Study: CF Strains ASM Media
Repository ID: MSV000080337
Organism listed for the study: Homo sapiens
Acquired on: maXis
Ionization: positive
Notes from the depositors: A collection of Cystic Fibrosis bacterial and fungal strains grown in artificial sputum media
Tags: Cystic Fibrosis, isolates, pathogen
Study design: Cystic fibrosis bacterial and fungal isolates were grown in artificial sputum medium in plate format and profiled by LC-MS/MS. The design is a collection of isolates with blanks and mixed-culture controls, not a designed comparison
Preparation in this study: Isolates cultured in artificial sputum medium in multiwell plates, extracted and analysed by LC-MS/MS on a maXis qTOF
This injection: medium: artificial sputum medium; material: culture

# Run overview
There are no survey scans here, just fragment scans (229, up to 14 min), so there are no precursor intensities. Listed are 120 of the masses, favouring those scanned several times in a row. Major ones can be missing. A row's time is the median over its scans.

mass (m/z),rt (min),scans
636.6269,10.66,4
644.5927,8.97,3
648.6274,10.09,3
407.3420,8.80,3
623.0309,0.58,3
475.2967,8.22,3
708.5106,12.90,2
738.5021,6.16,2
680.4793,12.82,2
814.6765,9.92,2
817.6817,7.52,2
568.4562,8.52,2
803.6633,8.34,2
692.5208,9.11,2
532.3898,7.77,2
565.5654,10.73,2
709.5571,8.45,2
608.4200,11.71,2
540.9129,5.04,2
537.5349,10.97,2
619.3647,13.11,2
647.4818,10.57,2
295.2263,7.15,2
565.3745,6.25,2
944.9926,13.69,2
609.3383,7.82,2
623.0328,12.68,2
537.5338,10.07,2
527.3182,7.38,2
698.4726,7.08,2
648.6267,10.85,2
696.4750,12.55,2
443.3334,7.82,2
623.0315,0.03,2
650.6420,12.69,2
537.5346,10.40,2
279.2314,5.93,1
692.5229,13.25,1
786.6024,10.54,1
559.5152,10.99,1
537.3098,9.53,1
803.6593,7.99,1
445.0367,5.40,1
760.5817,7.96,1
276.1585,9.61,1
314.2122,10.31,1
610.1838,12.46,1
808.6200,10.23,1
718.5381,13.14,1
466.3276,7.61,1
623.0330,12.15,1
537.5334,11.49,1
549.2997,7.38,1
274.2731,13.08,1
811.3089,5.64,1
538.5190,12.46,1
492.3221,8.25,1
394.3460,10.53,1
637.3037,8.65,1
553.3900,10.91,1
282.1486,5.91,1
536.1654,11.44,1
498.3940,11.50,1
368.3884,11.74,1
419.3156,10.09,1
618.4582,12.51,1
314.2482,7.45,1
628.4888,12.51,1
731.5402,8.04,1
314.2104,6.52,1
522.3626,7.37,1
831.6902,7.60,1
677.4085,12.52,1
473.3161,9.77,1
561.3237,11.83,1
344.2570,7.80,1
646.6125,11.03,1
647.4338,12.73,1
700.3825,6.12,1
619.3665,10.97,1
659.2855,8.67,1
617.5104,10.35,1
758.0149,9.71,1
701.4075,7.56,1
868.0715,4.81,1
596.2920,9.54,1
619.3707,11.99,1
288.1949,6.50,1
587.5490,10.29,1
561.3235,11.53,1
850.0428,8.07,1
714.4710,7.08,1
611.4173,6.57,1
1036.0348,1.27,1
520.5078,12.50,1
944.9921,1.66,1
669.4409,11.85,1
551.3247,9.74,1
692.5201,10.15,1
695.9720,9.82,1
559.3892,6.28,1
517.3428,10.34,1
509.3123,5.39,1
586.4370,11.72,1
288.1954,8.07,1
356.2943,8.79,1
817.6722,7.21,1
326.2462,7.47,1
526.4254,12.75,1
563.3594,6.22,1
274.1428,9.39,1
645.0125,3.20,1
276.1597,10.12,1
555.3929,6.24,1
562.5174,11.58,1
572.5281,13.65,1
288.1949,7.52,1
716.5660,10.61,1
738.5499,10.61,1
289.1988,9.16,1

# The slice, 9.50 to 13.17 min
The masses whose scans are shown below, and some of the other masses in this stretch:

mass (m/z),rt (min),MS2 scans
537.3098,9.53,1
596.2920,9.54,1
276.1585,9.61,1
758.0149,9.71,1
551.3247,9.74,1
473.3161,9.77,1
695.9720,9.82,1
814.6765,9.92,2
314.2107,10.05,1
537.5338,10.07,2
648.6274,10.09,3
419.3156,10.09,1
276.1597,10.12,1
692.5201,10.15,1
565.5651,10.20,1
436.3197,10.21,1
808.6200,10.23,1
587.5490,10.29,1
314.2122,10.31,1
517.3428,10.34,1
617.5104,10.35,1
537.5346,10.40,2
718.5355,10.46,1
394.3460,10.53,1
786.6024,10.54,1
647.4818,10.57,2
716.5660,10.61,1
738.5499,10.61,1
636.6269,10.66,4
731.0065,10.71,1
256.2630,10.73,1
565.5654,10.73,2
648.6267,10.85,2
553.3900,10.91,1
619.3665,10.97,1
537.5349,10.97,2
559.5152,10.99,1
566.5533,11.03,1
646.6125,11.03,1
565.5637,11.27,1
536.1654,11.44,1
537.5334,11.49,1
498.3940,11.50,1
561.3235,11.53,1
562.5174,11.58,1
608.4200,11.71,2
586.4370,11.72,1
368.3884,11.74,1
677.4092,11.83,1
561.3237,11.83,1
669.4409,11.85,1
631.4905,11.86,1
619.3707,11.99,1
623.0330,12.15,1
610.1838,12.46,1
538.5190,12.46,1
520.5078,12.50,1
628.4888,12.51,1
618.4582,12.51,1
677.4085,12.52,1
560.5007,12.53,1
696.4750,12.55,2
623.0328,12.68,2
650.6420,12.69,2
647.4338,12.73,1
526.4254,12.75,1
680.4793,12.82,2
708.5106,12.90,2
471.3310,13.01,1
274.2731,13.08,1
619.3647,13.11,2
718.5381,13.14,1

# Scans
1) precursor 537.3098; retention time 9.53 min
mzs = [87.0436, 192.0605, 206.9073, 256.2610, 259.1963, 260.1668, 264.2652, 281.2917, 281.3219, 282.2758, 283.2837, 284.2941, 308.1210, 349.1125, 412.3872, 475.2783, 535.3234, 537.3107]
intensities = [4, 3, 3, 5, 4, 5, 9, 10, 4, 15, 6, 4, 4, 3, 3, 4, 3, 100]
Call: Best ion formula, uncertain: C33H42N2NaO3+. This ion alone may not settle the call.

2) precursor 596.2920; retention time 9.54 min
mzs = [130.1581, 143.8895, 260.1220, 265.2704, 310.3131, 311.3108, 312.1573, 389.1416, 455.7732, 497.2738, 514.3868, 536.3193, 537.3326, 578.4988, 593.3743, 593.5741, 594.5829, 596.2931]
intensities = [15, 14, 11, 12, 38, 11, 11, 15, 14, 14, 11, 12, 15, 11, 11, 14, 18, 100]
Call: Low-mass fragments fit 130.1581 C8H20N+.

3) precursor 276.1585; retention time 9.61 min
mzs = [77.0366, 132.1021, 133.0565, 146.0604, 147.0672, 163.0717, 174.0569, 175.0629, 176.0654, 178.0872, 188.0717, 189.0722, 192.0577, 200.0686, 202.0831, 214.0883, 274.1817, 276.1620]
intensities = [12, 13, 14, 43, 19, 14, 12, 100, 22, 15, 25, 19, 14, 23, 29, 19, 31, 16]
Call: Assigned product ions: 188.0717 C11H10NO2+, 178.0872 C10H12NO2+, 146.0604 C9H8NO+. Ion C16H22NO3+, likely [M+H]+ of C16H21NO3; structure open. Some main peaks are unassigned, so the spectrum may be mixed.

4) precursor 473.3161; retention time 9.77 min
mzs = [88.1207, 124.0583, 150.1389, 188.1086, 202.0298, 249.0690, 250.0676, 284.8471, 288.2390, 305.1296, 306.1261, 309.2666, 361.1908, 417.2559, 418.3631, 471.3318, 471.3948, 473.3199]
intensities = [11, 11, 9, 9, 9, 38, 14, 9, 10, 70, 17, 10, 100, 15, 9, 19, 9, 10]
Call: Ion C29H46O3P+, likely [M+H]+ of C29H45O3P; structure open. (p = 0.87). Likely class: Benzene and substituted derivatives. This scan alone may not settle the call.
Possible structures for C29H45O3P [M+H]+ (probability):
CC(C)(C)c1ccc(OP(C)(=O)Oc2ccc(C(C)(C)C)cc2C(C)(C)C)c(C(C)(C)C)c1 (0.22)
bis(2,4-ditert-butylphenyl) methyl phosphite, COP(Oc1ccc(C(C)(C)C)cc1C(C)(C)C)Oc1ccc(C(C)(C)C)cc1C(C)(C)C (0.12)
Cc1cc(C(C)(C)C)c(OP(O)Oc2ccc(C(C)(C)C)cc2C(C)(C)C)c(C(C)(C)C)c1 (0.10)
other (0.56)

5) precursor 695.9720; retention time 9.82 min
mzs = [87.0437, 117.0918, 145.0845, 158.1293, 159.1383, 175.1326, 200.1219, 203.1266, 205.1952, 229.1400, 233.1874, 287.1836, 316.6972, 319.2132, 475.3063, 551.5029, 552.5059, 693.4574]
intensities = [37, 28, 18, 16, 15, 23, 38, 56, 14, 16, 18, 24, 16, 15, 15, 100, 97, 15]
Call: Low-mass fragments fit 117.0918 C6H13O2+, 87.0437 C4H7O2+.

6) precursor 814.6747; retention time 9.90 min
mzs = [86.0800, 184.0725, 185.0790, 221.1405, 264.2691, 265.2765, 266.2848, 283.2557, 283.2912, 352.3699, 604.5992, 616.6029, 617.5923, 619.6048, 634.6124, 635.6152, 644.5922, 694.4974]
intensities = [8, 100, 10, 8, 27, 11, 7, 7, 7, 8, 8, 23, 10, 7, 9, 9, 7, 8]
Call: Unassigned.

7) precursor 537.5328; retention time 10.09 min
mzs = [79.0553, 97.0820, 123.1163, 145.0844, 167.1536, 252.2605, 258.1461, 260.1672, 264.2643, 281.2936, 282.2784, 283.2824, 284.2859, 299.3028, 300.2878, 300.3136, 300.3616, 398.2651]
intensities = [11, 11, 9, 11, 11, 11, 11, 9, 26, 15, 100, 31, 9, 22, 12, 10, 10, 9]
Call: Best ion formula, uncertain: C34H69N2O2+. This scan alone may not settle the call. (p = 0.80).
Possible structures for C34H68N2O2 [M+H]+ (probability):
N-[2-(hexadecanoylamino)ethyl]hexadecanamide, CCCCCCCCCCCCCCCC(=O)NCCNC(=O)CCCCCCCCCCCCCCC (0.28)
2-hexyl-N-[2-(2-hexyldecanoylamino)ethyl]decanamide, CCCCCCCCC(CCCCCC)C(=O)NCCNC(=O)C(CCCCCC)CCCCCCCC (0.04)
other (0.68)

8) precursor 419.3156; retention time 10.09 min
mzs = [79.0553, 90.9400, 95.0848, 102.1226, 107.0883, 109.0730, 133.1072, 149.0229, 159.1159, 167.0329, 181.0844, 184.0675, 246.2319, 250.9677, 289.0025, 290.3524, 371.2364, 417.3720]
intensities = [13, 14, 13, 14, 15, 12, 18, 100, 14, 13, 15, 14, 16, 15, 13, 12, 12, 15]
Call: Assigned ions: 159.1159 C12H15+, 149.0229 C8H5O3+, 95.0848 C7H11+. Best ion formula, uncertain: C26H43O4+. Some main peaks are unassigned, so the spectrum may be mixed.

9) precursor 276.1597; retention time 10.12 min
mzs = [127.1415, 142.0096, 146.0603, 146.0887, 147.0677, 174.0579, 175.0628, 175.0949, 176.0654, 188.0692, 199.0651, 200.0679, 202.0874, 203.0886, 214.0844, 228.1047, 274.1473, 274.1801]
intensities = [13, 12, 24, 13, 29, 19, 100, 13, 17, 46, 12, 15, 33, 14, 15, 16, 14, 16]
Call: Fragment formulas: 202.0874 C12H12NO2+, 188.0692 C11H10NO2+, 146.0603 C9H8NO+. Ion C16H22NO3+, likely [M+H]+ of C16H21NO3; structure open.

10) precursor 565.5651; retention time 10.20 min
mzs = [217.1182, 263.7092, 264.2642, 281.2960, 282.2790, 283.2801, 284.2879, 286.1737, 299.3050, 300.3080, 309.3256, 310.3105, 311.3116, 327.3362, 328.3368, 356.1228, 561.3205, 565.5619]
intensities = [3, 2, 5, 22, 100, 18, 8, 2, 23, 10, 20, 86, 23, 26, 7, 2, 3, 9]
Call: [M+H]+ of C36H72N2O2; probably N-[2-(hexadecanoylamino)ethyl]octadecanamide, CCCCCCCCCCCCCCCCCC(=O)NCCNC(=O)CCCCCCCCCCCCCCC or a near isomer. (p = 0.72)

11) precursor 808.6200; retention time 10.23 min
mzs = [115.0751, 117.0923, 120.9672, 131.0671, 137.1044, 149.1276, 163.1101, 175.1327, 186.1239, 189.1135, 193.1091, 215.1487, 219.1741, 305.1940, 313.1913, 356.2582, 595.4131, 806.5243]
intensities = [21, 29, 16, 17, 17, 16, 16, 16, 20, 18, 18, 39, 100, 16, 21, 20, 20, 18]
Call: Low-mass fragments fit 149.1276 C6H17N2O2+, 117.0923 C6H13O2+.

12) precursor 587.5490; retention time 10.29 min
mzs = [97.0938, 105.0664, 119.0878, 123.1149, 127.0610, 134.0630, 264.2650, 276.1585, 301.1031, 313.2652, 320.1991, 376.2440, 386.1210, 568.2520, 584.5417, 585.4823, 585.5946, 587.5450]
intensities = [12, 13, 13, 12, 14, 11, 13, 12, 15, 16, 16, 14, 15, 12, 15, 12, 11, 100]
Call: Best ion formula, uncertain: C36H72N2NaO2+. This ion alone may not settle the call.

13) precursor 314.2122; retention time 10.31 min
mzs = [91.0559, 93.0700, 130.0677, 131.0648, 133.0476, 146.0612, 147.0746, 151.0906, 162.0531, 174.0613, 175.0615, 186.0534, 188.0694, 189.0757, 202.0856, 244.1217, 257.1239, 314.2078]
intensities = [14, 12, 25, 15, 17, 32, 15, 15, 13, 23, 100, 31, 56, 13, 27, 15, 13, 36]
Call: Ion C20H28NO2+, likely [M+H]+ of C20H27NO2; structure open. (p = 0.83) Likely class: Quinolines and derivatives.

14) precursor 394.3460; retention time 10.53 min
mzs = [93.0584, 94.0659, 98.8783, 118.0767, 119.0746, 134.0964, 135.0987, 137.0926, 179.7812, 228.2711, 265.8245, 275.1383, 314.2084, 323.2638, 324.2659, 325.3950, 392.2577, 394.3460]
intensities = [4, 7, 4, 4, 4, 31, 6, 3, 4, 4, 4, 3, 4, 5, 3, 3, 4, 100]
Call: Ion formula C28H44N+; adduct and structure open. This scan alone may not settle the call.

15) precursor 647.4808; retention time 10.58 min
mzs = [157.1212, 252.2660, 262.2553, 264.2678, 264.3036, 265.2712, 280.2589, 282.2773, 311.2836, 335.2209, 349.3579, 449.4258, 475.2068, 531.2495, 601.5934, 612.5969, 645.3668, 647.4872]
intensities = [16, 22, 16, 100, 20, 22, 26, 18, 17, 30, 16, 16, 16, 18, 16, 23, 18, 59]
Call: Unassigned.

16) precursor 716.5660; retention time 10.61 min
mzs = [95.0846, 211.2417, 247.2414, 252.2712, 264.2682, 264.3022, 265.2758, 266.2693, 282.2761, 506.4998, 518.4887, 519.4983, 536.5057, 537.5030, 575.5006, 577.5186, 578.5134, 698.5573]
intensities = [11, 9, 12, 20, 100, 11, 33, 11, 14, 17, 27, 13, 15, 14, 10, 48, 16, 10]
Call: A weak lead: HexCer 34:1;O3, C40H77NO9, [M+H]+. (p = 0.57)

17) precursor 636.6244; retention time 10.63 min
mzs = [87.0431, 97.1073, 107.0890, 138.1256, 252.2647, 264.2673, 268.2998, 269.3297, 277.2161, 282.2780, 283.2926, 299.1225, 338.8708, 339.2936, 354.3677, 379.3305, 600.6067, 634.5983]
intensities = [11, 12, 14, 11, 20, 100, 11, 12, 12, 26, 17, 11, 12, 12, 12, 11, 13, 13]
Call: Likely the lipid Cer 41:1;O2 (C41H81NO3, [M+H]+). (p = 0.74)

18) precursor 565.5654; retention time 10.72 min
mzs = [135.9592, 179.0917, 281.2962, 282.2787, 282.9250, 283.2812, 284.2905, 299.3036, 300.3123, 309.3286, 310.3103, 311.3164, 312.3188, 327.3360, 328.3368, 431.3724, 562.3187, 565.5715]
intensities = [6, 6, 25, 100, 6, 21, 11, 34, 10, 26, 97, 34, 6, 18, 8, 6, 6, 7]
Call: [M+H]+ of C36H72N2O2; probably N-[2-(hexadecanoylamino)ethyl]octadecanamide, CCCCCCCCCCCCCCCCCC(=O)NCCNC(=O)CCCCCCCCCCCCCCC or a near isomer. (p = 0.75) Likely class: Fatty Acyls.

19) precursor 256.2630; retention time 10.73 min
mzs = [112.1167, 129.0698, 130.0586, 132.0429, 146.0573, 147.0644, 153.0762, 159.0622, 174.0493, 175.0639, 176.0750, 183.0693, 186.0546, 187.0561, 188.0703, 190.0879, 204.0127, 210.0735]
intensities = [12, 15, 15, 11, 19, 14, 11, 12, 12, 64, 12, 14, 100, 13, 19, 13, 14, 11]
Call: Best ion formula, uncertain: C16H34NO+. This ion alone may not settle the call. Some main peaks are unassigned, so the spectrum may be mixed.

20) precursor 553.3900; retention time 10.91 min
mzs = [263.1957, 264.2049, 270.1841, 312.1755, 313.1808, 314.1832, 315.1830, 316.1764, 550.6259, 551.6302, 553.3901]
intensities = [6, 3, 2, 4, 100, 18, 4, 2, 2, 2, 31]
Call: Ion C30H58NaO5S+, likely [M+Na]+ of C30H58O5S; structure open. (p = 0.70).
Possible structures for C30H58O5S [M+Na]+ (probability):
Didodecyl 3,3'-sulphinylbispropionate, CCCCCCCCCCCCOC(=O)CC[S+]([O-])CCC(=O)OCCCCCCCCCCCC (0.37)
other (0.63)

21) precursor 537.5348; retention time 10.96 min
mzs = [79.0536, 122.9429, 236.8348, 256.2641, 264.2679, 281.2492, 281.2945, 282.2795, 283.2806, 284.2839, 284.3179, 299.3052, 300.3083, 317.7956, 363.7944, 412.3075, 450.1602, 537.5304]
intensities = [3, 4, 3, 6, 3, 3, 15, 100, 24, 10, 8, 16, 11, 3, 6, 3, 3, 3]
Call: [M+H]+ of C34H68N2O2; a weak lead is N-[2-(hexadecanoylamino)ethyl]hexadecanamide, CCCCCCCCCCCCCCCC(=O)NCCNC(=O)CCCCCCCCCCCCCCC or something close to it. (p = 0.63) Likely class: Fatty Acyls.

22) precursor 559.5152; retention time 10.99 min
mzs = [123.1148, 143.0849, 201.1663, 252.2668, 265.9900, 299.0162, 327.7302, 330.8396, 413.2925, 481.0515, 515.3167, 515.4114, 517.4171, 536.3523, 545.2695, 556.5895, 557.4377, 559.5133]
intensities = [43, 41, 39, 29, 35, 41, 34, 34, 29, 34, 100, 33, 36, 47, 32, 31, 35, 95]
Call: Comes out with scan 21, and the two masses fit one molecule, C34H68N2O2, as [M+H]+ there and [M+Na]+ here. That would make the ion C34H68N2NaO2+.

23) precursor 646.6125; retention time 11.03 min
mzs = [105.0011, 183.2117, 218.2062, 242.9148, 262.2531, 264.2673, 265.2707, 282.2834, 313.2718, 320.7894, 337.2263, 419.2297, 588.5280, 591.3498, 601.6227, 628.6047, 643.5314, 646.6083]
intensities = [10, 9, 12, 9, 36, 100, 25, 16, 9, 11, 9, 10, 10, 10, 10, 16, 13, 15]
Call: Likely the lipid Cer 42:3;O2 (C42H79NO3, [M+H]+). (p = 0.86)

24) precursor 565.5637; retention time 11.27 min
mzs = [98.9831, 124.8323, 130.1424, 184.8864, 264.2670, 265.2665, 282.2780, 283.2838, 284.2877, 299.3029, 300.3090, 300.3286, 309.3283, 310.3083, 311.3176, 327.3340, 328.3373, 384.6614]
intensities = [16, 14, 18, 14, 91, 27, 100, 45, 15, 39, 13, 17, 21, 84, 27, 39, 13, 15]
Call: [M+H]+ of C36H72N2O2; a weak lead is N-[2-(hexadecanoylamino)ethyl]octadecanamide, CCCCCCCCCCCCCCCCCC(=O)NCCNC(=O)CCCCCCCCCCCCCCC or something close to it.

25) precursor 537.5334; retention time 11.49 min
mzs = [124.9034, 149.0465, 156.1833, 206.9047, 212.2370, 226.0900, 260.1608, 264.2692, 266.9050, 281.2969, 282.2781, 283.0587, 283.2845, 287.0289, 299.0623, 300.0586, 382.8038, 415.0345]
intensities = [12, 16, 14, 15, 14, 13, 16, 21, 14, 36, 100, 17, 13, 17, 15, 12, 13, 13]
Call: Best ion formula, uncertain: C34H69N2O2+. This scan alone may not settle the call. Some main peaks are unassigned, so the spectrum may be mixed.

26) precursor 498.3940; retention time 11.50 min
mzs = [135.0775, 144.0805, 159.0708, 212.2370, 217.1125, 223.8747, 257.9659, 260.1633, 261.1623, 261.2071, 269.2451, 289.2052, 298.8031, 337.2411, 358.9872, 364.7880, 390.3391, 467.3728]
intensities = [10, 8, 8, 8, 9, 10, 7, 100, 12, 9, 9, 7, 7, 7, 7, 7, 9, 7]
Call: Best ion formula, uncertain: C32H52NO3+. (p = 0.53)

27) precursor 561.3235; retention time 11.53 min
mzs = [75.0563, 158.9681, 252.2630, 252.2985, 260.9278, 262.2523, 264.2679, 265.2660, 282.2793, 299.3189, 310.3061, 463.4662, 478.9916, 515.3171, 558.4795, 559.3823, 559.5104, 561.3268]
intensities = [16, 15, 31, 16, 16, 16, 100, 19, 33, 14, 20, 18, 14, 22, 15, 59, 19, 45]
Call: Losses from the precursor: CH2O2 to 515.3171. Low-mass fragments fit 75.0563 C2H7N2O+.

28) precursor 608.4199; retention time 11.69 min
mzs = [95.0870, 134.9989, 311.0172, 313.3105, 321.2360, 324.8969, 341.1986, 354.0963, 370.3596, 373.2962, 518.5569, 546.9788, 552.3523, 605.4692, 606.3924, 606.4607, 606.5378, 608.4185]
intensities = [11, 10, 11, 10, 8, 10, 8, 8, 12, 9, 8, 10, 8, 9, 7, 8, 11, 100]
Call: Best ion formula, uncertain: C38H55N3NaO2+. This ion alone may not settle the call.

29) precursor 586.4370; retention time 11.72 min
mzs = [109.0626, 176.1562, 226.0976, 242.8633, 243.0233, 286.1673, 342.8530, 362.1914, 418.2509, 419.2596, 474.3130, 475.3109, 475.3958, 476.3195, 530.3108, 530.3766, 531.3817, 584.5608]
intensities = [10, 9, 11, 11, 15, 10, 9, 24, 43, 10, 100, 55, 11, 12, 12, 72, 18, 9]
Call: Best ion formula, uncertain: C38H56N3O2+. This scan alone may not settle the call. (p = 0.74)

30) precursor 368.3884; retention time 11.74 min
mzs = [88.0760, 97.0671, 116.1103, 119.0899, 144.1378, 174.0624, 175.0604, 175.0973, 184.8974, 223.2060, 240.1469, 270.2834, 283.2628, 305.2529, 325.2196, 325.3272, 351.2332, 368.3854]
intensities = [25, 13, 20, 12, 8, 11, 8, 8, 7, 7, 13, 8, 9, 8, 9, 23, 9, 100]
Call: Best ion formula, uncertain: C24H50NO+. This scan alone may not settle the call.

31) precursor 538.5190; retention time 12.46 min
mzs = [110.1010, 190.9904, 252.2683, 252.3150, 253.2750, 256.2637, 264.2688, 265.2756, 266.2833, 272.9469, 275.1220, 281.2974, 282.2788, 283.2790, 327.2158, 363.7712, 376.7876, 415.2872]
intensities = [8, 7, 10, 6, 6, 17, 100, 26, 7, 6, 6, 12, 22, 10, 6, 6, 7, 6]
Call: Cer 18:1;O2/16:0, C34H67NO3, [M+H]+; ceramide by its class-specific fragments.

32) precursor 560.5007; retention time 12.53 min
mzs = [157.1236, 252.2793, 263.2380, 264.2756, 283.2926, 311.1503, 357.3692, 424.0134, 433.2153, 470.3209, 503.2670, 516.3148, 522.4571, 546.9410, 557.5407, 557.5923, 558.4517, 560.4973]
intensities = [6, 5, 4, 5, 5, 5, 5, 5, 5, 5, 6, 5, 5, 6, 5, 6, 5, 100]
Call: Elutes with scan 31, and the two masses fit one molecule, C34H67NO3, as [M+H]+ there and [M+Na]+ here. So this ion is probably C34H67NNaO3+.

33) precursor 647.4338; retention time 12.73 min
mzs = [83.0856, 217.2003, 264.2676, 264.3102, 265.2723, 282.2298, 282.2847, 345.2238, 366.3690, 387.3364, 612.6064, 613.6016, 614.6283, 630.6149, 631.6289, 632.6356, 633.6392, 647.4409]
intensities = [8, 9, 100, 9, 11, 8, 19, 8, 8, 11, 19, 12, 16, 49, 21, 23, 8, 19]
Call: Low-mass fragments fit 83.0856 C6H11+.

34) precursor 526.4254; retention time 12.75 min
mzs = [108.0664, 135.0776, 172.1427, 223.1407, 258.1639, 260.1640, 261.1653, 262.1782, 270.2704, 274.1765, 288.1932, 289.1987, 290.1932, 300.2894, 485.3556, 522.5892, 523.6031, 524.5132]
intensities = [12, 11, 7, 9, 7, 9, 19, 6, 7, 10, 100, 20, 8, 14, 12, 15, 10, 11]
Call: Best ion formula, uncertain: C34H56NO3+. This scan alone may not settle the call.

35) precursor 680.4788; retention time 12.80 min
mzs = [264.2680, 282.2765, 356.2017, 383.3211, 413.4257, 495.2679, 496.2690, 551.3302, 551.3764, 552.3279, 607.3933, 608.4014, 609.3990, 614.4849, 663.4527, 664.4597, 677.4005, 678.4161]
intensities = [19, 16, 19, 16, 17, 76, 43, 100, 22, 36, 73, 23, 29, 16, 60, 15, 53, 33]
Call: Best ion formula, uncertain: C42H67NO4P+. (p = 0.57)

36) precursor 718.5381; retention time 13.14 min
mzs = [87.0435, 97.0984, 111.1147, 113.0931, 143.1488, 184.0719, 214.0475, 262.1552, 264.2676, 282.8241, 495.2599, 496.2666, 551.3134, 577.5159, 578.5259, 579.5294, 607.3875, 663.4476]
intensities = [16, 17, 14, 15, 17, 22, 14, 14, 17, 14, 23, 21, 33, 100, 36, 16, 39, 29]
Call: Ion formula C39H77NO8P+; adduct and structure open. Some main peaks are unassigned, so the spectrum may be mixed.

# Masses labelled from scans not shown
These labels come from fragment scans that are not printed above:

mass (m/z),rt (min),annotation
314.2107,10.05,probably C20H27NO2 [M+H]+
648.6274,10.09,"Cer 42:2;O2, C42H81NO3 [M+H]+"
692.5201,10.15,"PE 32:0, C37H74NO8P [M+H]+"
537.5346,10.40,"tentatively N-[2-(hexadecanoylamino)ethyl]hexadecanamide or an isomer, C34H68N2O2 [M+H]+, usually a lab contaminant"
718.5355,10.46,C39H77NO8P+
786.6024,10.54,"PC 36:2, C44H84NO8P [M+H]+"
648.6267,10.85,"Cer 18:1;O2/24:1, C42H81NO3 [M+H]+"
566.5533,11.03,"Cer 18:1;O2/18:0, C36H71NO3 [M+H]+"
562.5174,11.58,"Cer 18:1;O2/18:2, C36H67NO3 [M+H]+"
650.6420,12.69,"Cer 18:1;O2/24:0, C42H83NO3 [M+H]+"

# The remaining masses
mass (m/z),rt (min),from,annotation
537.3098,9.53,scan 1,tentatively C33H42N2NaO3+
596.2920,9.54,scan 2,unknown
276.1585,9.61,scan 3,probably C16H21NO3 [M+H]+ (the spectrum may be mixed)
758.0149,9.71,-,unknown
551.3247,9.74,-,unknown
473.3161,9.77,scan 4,probably C29H45O3P [M+H]+
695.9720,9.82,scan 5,unknown
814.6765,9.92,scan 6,unknown
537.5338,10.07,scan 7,tentatively C34H69N2O2+
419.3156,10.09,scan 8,tentatively C26H43O4+ (the spectrum may be mixed)
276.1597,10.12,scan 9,probably C16H21NO3 [M+H]+
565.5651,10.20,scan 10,"likely N-[2-(hexadecanoylamino)ethyl]octadecanamide or an isomer, C36H72N2O2 [M+H]+, usually a lab contaminant"
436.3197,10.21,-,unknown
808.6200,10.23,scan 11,unknown
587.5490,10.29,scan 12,tentatively C36H72N2NaO2+
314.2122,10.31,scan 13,probably C20H27NO2 [M+H]+
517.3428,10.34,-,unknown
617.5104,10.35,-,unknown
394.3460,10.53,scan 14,probably C28H44N+
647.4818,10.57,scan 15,unknown
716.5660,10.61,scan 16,"tentatively HexCer 34:1;O3, C40H77NO9 [M+H]+"
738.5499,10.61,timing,probably [M+Na]+ of the molecule that gives 716.5660 (tentatively HexCer 34:1;O3)
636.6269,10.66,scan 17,"likely Cer 41:1;O2, C41H81NO3 [M+H]+"
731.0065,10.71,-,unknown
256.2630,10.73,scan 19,tentatively C16H34NO+ (the spectrum may be mixed)
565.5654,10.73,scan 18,"likely N-[2-(hexadecanoylamino)ethyl]octadecanamide or an isomer, C36H72N2O2 [M+H]+, usually a lab contaminant"
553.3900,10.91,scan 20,probably C30H58O5S [M+Na]+
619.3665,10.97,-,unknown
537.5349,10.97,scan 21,"tentatively N-[2-(hexadecanoylamino)ethyl]hexadecanamide or an isomer, C34H68N2O2 [M+H]+, usually a lab contaminant"
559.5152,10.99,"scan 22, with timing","probably [M+Na]+ of the molecule that gives 537.5349 (tentatively N-[2-(hexadecanoylamino)ethyl]hexadecanamide or an isomer), usually a lab contaminant"
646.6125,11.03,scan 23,"likely Cer 42:3;O2, C42H79NO3 [M+H]+"
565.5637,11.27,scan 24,"tentatively N-[2-(hexadecanoylamino)ethyl]octadecanamide or an isomer, C36H72N2O2 [M+H]+, usually a lab contaminant"
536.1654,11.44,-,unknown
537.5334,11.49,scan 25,tentatively C34H69N2O2+ (the spectrum may be mixed)
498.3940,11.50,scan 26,tentatively C32H52NO3+
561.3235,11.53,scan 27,unknown
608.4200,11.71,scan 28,tentatively C38H55N3NaO2+
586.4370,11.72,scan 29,tentatively C38H56N3O2+
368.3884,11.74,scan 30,tentatively C24H50NO+
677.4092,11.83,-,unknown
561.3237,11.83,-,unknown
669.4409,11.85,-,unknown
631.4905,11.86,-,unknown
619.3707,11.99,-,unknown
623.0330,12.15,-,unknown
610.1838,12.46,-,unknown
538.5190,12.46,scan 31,"Cer 18:1;O2/16:0, C34H67NO3 [M+H]+"
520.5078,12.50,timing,probably [M+H-H2O]+ of the molecule that gives 538.5190 (Cer 18:1;O2/16:0)
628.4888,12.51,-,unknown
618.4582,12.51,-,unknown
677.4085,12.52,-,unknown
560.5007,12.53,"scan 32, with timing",probably [M+Na]+ of the molecule that gives 538.5190 (Cer 18:1;O2/16:0)
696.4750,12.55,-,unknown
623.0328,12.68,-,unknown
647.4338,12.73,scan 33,unknown
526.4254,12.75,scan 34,tentatively C34H56NO3+
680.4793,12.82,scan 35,tentatively C42H67NO4P+
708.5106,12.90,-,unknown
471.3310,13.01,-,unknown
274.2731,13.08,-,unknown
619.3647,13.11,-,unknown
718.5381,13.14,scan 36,probably C39H77NO8P+ (the spectrum may be mixed)

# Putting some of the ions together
- At 10.61 min, 2 masses probably come from one molecule, tentatively HexCer 34:1;O3 (C40H77NO9): 716.5660 [M+H]+ and 738.5499 [M+Na]+.
- At 10.97 min, 2 masses probably come from one molecule, tentatively N-[2-(hexadecanoylamino)ethyl]hexadecanamide or an isomer (C34H68N2O2), usually a lab contaminant: 537.5349 [M+H]+ and 559.5152 [M+Na]+.
- At 12.46 min, 3 masses probably come from one molecule, Cer 18:1;O2/16:0 (C34H67NO3): 538.5190 [M+H]+, 560.5007 [M+Na]+ and 520.5078 [M+H-H2O]+.